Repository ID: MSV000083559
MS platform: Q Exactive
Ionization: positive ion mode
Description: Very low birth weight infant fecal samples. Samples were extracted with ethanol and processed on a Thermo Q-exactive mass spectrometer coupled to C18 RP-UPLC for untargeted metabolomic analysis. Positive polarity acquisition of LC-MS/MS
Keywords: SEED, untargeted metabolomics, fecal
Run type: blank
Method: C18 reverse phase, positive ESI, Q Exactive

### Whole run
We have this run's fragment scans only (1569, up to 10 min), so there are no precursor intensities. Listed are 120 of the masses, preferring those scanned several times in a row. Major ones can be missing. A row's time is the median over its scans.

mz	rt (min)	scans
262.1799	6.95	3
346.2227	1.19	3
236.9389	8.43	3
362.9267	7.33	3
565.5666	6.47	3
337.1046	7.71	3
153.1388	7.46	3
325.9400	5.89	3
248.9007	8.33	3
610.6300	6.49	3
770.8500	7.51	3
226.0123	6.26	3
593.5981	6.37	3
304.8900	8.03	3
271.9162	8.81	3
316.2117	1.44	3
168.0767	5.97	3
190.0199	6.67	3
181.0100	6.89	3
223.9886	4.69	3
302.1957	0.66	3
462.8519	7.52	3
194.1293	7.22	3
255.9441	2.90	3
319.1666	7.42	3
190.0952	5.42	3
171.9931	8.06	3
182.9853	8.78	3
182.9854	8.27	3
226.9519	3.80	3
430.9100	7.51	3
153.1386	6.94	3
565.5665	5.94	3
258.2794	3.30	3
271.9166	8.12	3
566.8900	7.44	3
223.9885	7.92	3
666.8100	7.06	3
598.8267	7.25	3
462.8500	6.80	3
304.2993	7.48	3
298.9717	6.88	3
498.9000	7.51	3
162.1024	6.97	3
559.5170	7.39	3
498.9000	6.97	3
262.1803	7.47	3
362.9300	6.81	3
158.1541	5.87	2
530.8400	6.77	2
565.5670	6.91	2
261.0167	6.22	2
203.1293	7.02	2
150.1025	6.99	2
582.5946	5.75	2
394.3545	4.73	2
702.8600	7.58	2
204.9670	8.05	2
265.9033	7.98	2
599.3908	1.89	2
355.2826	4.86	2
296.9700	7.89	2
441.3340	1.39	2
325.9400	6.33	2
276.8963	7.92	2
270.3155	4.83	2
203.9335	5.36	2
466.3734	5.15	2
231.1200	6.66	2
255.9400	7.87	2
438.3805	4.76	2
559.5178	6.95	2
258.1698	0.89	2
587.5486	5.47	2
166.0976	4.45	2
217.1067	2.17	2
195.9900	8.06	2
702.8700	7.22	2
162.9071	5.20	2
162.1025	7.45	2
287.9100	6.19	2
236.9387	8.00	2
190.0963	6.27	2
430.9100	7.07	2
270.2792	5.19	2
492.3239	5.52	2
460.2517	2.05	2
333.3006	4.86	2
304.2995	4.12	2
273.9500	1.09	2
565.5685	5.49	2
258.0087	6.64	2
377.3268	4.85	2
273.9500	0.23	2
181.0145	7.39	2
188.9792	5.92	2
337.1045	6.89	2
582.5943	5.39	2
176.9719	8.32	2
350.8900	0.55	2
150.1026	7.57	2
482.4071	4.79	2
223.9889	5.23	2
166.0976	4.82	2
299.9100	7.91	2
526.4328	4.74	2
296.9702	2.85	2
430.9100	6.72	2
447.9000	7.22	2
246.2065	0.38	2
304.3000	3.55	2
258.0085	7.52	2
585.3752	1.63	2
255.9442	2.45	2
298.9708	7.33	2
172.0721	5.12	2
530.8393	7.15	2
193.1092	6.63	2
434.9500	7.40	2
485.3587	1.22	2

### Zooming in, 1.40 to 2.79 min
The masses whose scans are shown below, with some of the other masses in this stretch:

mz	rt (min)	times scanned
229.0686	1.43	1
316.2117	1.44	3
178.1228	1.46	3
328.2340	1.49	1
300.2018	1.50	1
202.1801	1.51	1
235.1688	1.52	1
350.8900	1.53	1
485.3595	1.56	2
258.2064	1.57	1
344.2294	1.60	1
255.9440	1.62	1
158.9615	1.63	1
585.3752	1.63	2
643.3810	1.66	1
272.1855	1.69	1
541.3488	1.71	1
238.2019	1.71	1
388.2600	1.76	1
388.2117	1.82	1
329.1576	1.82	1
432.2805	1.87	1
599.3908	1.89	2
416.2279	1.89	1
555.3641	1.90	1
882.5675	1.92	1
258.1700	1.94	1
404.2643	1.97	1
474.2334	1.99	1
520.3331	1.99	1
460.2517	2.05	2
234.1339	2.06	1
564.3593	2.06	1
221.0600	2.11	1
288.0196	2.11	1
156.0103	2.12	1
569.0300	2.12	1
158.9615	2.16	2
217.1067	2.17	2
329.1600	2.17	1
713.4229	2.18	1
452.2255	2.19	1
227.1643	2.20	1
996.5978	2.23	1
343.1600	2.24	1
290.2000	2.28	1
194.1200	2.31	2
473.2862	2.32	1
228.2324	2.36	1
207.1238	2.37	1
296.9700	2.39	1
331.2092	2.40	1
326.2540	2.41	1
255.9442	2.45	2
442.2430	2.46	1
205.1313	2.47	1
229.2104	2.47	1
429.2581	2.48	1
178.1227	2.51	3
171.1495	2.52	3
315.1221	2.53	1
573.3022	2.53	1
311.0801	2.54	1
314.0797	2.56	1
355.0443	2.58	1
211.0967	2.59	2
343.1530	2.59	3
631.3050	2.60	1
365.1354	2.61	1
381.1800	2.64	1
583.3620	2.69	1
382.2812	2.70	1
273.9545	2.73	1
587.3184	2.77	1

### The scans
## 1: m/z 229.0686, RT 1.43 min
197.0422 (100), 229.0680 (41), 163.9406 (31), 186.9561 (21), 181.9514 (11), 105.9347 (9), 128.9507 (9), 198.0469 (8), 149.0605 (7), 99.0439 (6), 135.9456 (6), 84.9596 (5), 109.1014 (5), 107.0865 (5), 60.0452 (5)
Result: Ion C8H14NaO6+, likely [M+Na]+ of C8H14O6; structure open.
Peaks:
229.0680 C8H14NaO6+ (precursor)
197.0422 C7H10NaO5+ loss of CH4O
99.0439 C5H7O2+

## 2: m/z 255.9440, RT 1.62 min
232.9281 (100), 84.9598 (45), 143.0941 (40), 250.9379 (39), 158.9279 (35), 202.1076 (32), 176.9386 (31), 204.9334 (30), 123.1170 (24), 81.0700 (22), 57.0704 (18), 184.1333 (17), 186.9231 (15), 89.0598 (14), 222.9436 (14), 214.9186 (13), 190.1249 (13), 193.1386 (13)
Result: Likely inorganic or metal-containing ion. This scan alone may not settle the call.

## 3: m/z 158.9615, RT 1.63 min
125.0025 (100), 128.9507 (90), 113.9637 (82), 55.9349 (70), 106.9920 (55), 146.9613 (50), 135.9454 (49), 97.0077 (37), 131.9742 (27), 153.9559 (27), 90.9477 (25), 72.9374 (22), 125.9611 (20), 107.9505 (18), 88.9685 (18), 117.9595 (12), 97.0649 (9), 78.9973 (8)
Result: Likely salt cluster ion.

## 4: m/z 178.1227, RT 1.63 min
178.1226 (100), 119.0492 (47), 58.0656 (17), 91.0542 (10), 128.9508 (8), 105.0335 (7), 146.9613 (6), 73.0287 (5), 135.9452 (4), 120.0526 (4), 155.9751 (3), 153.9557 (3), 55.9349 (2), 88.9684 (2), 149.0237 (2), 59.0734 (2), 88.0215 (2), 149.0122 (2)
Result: Ion C11H16NO+, likely [M]+ of C11H16NO; structure open.
Candidates for C11H16NO [M]+, with the chance of each:
0.53 trimethyl(phenacyl)azanium, C[N+](C)(C)CC(=O)c1ccccc1
0.47 other
Peaks:
178.1226 C11H16NO+ (precursor)
119.0492 C8H7O+ loss of C3H9N
105.0335 C7H5O+ loss of C4H11N
91.0542 C7H7+ loss of C4H9NO
58.0656 C3H8N+

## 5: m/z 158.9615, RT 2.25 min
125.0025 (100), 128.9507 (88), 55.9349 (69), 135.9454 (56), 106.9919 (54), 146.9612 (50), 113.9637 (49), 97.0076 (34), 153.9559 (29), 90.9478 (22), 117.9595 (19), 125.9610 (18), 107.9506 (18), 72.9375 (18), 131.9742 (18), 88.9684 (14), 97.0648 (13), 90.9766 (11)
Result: Likely salt cluster ion.

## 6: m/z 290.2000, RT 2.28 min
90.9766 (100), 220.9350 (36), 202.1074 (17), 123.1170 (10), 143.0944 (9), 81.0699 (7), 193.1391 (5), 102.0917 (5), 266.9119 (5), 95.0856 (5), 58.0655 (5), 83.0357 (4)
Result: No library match. Formula: undetermined. Low-mass fragments fit 123.1170 C9H15+, 102.0917 C5H12NO+, 81.0699 C6H9+.

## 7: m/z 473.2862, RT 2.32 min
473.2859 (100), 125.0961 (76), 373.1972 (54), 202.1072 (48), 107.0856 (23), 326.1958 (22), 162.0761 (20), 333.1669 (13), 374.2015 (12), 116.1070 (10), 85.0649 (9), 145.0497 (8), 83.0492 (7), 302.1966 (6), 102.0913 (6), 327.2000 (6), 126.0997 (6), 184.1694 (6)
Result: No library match. Formula candidates: C23H41N2O8+ 0.59. Assuming C23H41N2O8+: fragment formulas: 373.1972 C17H29N2O7+, 333.1669 C14H25N2O7+, 326.1958 C17H28NO5+, 302.1966 C15H28NO5+, 202.1072 C9H16NO4+, 184.1694 C11H22NO+, 162.0761 C6H12NO4+, 145.0497 C6H9O4+, 125.0961 C8H13O+, 116.1070 C6H14NO+, 107.0856 C8H11+, 102.0913 C5H12NO+, 85.0649 C5H9O+, 83.0492 C5H7O+.

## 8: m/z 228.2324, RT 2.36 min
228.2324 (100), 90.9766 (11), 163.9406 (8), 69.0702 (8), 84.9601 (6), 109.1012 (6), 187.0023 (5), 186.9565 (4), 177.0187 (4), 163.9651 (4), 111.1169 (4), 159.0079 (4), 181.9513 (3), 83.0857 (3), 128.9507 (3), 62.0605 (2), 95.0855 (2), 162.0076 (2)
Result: The ion is C14H30NO+. This scan alone may not settle the call.

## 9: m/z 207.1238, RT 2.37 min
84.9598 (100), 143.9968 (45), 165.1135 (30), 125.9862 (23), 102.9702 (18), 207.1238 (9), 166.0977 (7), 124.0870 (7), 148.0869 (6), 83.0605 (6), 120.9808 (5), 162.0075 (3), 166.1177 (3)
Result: Best ion formula, uncertain: C10H15N4O+. This spectrum alone may not be enough to confirm it. Much of the strong signal is not assigned to this ion.

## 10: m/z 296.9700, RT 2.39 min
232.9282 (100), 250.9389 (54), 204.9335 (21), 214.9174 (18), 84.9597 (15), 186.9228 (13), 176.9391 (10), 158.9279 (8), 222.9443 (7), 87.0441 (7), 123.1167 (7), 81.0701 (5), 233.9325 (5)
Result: Likely inorganic or metal-containing ion.

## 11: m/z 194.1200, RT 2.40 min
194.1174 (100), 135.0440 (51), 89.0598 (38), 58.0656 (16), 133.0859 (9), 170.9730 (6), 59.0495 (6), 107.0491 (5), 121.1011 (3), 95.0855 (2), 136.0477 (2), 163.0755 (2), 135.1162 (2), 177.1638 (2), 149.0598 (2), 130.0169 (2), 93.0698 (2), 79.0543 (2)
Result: Ion C11H16NO2+, likely [M+H]+ of C11H15NO2; structure open.
Peaks:
194.1174 C11H16NO2+ (precursor)
163.0755 C10H11O2+ loss of CH5N
149.0598 C9H9O2+ loss of C2H7N
135.1162 C10H15+ loss of CHNO2
135.0440 C8H7O2+ loss of C3H9N
121.1011 C9H13+ loss of C2H3NO2
107.0491 C7H7O+ loss of C4H9NO
95.0855 C7H11+ loss of C4H5NO2
59.0495 C3H7O+
58.0656 C3H8N+

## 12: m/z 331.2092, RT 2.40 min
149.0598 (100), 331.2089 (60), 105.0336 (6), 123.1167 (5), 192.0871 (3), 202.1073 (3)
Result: The ion is C15H32NaO6+. This ion alone may not settle the call.

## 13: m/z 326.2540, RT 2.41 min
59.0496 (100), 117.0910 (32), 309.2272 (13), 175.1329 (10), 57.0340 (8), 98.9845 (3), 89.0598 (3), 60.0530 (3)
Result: [M+NH4]+ of C15H32O6, probably PPG (5), CC(O)COC(C)COC(C)COC(C)COC(C)CO. Likely class: Organooxygen compounds.
Candidates for C15H32O6 [M+NH4]+, with the chance of each:
0.70 PPG (5), CC(O)COC(C)COC(C)COC(C)COC(C)CO
0.09 OCCCOCCCOCCCOCCCOCCCO
0.03 CC(O)COCC(C)OC(C)COCC(C)OC(C)CO
0.18 other
Peaks:
309.2272 C15H33O6+ loss of NH3
175.1329 C9H19O3+
117.0910 C6H13O2+
59.0496 C3H7O+
57.0340 C3H5O+

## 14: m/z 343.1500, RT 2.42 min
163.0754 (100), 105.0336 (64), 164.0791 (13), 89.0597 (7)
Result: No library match. Formula candidates: C15H23N2O7+ 0.66. Top candidate: [M+H]+ of C15H22N2O7. Assuming C15H23N2O7+: peaks explained: 163.0754 C10H11O2+, 105.0336 C7H5O+, 89.0597 C4H9O2+.

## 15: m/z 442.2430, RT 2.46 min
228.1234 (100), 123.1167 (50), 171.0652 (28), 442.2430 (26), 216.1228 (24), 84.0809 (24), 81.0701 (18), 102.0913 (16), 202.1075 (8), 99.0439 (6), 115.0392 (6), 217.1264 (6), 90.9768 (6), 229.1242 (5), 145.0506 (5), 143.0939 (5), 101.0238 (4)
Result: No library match. Formula candidates: C22H36NO8+ 0.66. Assuming C22H36NO8+: assigned ions: 228.1234 C11H18NO4+, 216.1228 C10H18NO4+, 202.1075 C9H16NO4+, 171.0652 C8H11O4+, 145.0506 C6H9O4+, 123.1167 C9H15+, 115.0392 C5H7O3+, 99.0439 C5H7O2+, 81.0701 C6H9+.

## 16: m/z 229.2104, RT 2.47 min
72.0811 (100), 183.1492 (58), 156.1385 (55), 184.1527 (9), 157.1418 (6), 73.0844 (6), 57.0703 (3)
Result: Best ion formula, uncertain: C12H26N3O+. What was isolated is the M+1 isotope of that ion.

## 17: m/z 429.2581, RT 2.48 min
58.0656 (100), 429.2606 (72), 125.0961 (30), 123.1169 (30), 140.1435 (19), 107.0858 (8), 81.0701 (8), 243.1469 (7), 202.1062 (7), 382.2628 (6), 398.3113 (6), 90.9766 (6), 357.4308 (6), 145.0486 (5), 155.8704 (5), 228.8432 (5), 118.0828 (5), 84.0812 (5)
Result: Ion C21H37N2O7+, likely [M+H]+ of C21H36N2O7; structure open.
Peaks:
429.2606 C21H37N2O7+ (precursor)
140.1435 C9H18N+
125.0961 C8H13O+
123.1169 C9H15+
107.0858 C8H11+
84.0812 C5H10N+
81.0701 C6H9+
58.0656 C3H8N+

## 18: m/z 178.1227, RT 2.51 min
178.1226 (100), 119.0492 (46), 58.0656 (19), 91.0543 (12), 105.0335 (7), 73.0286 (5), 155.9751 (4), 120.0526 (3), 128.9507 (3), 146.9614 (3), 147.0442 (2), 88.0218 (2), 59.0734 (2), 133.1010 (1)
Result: Ion C11H16NO+, likely [M]+ of C11H16NO; structure open.
Candidates for C11H16NO [M]+, with the chance of each:
0.53 trimethyl(phenacyl)azanium, C[N+](C)(C)CC(=O)c1ccccc1
0.47 other
Peaks:
178.1226 C11H16NO+ (precursor)
119.0492 C8H7O+ loss of C3H9N
105.0335 C7H5O+ loss of C4H11N
91.0543 C7H7+ loss of C4H9NO
58.0656 C3H8N+

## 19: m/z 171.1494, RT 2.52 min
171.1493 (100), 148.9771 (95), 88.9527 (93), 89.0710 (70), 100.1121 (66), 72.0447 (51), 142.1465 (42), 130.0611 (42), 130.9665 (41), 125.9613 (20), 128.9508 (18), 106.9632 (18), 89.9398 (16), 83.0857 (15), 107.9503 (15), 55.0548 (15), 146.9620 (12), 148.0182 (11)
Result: Ion C9H19N2O+, likely [M+H]+ of C9H18N2O; structure open. Much of the strong signal is not assigned to this ion.

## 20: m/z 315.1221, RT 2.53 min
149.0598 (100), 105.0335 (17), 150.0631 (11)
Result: [M+H]+ of C18H18O5, probably Diethylene glycol dibenzoate, O=C(OCCOCCOC(=O)c1ccccc1)c1ccccc1.
Candidates for C18H18O5 [M+H]+, with the chance of each:
0.84 Diethylene glycol dibenzoate, O=C(OCCOCCOC(=O)c1ccccc1)c1ccccc1
0.16 other
Peaks:
149.0598 C9H9O2+ (piece *CCOC(=O)c1ccccc1)
105.0335 C7H5O+ benzoyl

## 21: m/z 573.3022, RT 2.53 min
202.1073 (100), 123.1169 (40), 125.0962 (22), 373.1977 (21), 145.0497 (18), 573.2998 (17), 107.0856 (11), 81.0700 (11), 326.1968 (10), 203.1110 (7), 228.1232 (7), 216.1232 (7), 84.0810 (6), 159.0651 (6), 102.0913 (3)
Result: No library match. Formula candidates: C27H45N2O11+ 0.35. Low-mass fragments fit 125.0962 C8H13O+, 123.1169 C9H15+, 107.0856 C8H11+, 84.0810 C5H10N+, 81.0700 C6H9+.

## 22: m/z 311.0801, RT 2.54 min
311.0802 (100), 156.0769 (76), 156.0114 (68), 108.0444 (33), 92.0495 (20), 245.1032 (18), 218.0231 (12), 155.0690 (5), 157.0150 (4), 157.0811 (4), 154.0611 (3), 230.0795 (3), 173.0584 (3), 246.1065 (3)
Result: Neutral formula C12H14N4O4S ([M+H]+); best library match Sulfadimethoxine, SMILES COc1cc(NS(=O)(=O)c2ccc(N)cc2)nc(OC)n1. Alternative with the same formula: Sulfadoxine (COc1ncnc(NS(=O)(=O)c2ccc(N)cc2)c1OC). (Benzenoids / Benzene and substituted derivatives).
Peaks:
311.0802 C12H15N4O4S+ (precursor)
245.1032 C12H13N4O2+ loss of H2O2S
218.0231 C6H8N3O4S+ loss of C6H7N
156.0769 C6H10N3O2+
156.0114 C6H6NO2S+
154.0611 C6H8N3O2+
108.0444 C6H6NO+
92.0495 C6H6N+

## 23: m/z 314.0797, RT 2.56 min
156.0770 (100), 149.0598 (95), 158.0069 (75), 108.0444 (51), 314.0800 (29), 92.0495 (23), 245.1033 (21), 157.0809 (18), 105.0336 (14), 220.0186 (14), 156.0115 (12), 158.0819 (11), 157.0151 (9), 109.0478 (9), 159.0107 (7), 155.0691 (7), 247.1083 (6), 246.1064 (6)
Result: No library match. Formula: undetermined. Low-mass fragments fit 158.0819 C7H12NO3+, 108.0444 C6H6NO+, 92.0495 C6H6N+.

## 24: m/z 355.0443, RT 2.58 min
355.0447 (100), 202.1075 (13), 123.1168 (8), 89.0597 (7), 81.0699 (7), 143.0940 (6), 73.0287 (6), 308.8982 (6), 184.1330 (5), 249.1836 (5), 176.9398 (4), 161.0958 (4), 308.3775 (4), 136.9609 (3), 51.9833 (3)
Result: Appears at about the same time as scan 22, and the two masses fit one molecule, C12H14N4O4S, as [M+H]+ there and [M+2Na-H]+ here. Without that clue: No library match. Formula: undetermined. Low-mass fragments fit 123.1168 C9H15+, 89.0597 C4H9O2+, 81.0699 C6H9+, 73.0287 C3H5O2+. Often a marker: 89.0597 (polyethylene glycol unit); isomers are possible.

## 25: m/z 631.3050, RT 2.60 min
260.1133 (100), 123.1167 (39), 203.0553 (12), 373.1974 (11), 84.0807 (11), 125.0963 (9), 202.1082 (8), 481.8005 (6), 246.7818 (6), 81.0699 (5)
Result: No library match. Formula candidates: C24H47N4O15+ 0.12. Low-mass fragments fit 125.0963 C8H13O+, 123.1167 C9H15+, 84.0807 C5H10N+, 81.0699 C6H9+.

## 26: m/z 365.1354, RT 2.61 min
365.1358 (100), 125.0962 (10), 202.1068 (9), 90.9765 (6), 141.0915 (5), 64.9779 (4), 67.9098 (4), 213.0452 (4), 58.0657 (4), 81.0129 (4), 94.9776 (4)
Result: Best ion formula, uncertain: C20H22NaO5+. This scan alone may not settle the call.

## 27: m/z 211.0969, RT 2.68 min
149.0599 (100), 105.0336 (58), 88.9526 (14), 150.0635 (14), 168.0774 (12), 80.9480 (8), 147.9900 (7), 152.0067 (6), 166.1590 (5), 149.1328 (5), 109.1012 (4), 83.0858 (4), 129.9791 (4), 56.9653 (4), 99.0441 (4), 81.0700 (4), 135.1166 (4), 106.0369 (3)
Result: [M+H]+ of C11H14O4; best candidate, uncertain: 2-(2-Hydroxyethoxy)ethyl benzoate, O=C(OCCOCCO)c1ccccc1. Likely class: Benzene and substituted derivatives.
Candidates for C11H14O4 [M+H]+, with the chance of each:
0.56 2-(2-Hydroxyethoxy)ethyl benzoate, O=C(OCCOCCO)c1ccccc1
0.44 other
Peaks:
168.0774 C9H12O3+•
149.0599 C9H9O2+ loss of C2H6O2
109.1012 C8H13+
105.0336 C7H5O+
83.0858 C6H11+

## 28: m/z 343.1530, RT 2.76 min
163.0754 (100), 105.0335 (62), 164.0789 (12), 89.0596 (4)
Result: [M+H]+ of C20H22O5; best candidate, uncertain: Di(propylene glycol) dibenzoate, CC(COCC(C)OC(=O)c1ccccc1)OC(=O)c1ccccc1. Likely class: Benzene and substituted derivatives.
Candidates for C20H22O5 [M+H]+, with the chance of each:
0.61 Di(propylene glycol) dibenzoate, CC(COCC(C)OC(=O)c1ccccc1)OC(=O)c1ccccc1
0.11 2-(2-benzoyloxypropoxy)propyl benzoate, CC(COC(=O)c1ccccc1)OCC(C)OC(=O)c1ccccc1
0.10 3-(3-benzoyloxypropoxy)propyl benzoate, O=C(OCCCOCCCOC(=O)c1ccccc1)c1ccccc1
0.09 2-(1-benzoyloxypropan-2-yloxy)propyl benzoate, CC(COC(=O)c1ccccc1)OC(C)COC(=O)c1ccccc1
0.09 other
Peaks:
163.0754 C10H11O2+
105.0335 C7H5O+

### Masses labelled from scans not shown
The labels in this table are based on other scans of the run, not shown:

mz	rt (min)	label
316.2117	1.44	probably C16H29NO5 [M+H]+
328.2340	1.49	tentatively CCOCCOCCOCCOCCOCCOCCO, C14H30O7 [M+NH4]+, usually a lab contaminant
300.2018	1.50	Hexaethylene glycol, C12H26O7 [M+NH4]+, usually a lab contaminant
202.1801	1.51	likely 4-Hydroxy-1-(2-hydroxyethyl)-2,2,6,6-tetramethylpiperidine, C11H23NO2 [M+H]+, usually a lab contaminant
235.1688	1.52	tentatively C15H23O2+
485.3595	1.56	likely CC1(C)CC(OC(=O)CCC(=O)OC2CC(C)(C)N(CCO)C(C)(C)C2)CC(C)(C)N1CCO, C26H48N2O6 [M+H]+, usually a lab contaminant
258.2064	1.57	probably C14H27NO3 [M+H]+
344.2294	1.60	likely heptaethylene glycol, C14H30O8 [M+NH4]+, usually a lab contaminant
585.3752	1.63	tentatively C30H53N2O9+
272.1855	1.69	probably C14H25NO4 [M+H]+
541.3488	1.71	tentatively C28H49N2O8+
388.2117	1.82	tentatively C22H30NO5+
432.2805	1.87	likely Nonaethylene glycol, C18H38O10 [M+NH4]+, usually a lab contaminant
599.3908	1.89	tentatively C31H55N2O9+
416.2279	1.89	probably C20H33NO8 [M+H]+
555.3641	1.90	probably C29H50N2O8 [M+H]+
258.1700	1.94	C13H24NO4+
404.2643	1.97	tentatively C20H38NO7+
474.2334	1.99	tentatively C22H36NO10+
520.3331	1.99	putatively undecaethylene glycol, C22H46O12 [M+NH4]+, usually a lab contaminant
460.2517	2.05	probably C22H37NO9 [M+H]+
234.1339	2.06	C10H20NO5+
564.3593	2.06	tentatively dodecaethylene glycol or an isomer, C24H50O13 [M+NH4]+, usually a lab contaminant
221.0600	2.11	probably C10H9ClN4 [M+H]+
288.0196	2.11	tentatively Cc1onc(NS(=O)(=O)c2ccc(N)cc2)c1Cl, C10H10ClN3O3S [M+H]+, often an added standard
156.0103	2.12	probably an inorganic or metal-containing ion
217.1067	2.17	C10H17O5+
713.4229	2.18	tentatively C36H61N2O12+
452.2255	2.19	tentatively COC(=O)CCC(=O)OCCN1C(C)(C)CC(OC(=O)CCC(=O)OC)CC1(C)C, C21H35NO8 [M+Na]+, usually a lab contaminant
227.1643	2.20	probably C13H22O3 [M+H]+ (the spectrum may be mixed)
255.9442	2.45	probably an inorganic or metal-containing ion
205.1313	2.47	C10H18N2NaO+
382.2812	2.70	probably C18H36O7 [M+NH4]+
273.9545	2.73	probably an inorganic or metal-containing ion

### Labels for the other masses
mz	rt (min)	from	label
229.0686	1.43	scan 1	probably C8H14O6 [M+Na]+
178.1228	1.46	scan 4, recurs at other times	probably C11H16NO [M]+ (perhaps background, or a peak's tail)
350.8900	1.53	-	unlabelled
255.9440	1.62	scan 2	probably an inorganic or metal-containing ion
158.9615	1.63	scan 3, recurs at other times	probably a salt cluster ion (perhaps background, or a peak's tail)
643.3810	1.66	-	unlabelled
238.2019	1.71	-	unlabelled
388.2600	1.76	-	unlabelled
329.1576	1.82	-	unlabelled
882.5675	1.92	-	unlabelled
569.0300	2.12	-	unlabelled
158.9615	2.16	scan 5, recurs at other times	probably a salt cluster ion (perhaps background, or a peak's tail)
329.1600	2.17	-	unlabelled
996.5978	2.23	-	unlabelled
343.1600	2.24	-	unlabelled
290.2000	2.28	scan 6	unlabelled
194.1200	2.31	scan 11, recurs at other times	probably C11H15NO2 [M+H]+ (perhaps background, or a peak's tail)
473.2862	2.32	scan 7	unlabelled
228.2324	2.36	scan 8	probably C14H30NO+
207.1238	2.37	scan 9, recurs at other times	tentatively C10H15N4O+ (the spectrum may be mixed) (perhaps background, or a peak's tail)
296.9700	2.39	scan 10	probably an inorganic or metal-containing ion
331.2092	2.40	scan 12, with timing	probably [M+Na]+ of the molecule that gives 326.2540 (likely PPG (5)), usually a lab contaminant
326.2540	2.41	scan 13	likely PPG (5), C15H32O6 [M+NH4]+, usually a lab contaminant
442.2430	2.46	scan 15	unlabelled
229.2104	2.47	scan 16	perhaps an isotope peak of C12H26N3O+
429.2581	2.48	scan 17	probably C21H36N2O7 [M+H]+
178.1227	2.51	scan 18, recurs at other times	probably C11H16NO [M]+ (perhaps background, or a peak's tail)
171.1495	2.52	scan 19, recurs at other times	probably C9H18N2O [M+H]+ (the spectrum may be mixed) (perhaps background, or a peak's tail)
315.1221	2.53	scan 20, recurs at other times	likely Diethylene glycol dibenzoate, C18H18O5 [M+H]+, usually a lab contaminant (perhaps background, or a peak's tail)
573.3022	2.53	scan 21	unlabelled
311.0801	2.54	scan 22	putatively Sulfadimethoxine or an isomer, C12H14N4O4S [M+H]+, often an added standard
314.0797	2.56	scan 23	unlabelled
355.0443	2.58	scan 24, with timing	probably [M+2Na-H]+ of the molecule that gives 311.0801 (putatively Sulfadimethoxine or an isomer), often an added standard
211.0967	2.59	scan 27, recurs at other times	tentatively 2-(2-Hydroxyethoxy)ethyl benzoate, C11H14O4 [M+H]+, usually a lab contaminant (perhaps background, or a peak's tail)
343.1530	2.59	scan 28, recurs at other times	tentatively Di(propylene glycol) dibenzoate, C20H22O5 [M+H]+, usually a lab contaminant (perhaps background, or a peak's tail)
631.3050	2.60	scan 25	unlabelled
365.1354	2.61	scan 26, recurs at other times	tentatively C20H22NaO5+ (perhaps background, or a peak's tail)
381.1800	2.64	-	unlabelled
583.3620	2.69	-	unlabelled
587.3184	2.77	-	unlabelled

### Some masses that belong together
- At 2.41 min, 2 masses probably come from one molecule, likely PPG (5) (C15H32O6), usually a lab contaminant: 326.2540 [M+NH4]+ and 331.2092 [M+Na]+.
- At 2.54 min, 2 masses probably come from one molecule, putatively Sulfadimethoxine or an isomer (C12H14N4O4S), often an added standard: 311.0801 [M+H]+ and 355.0443 [M+2Na-H]+.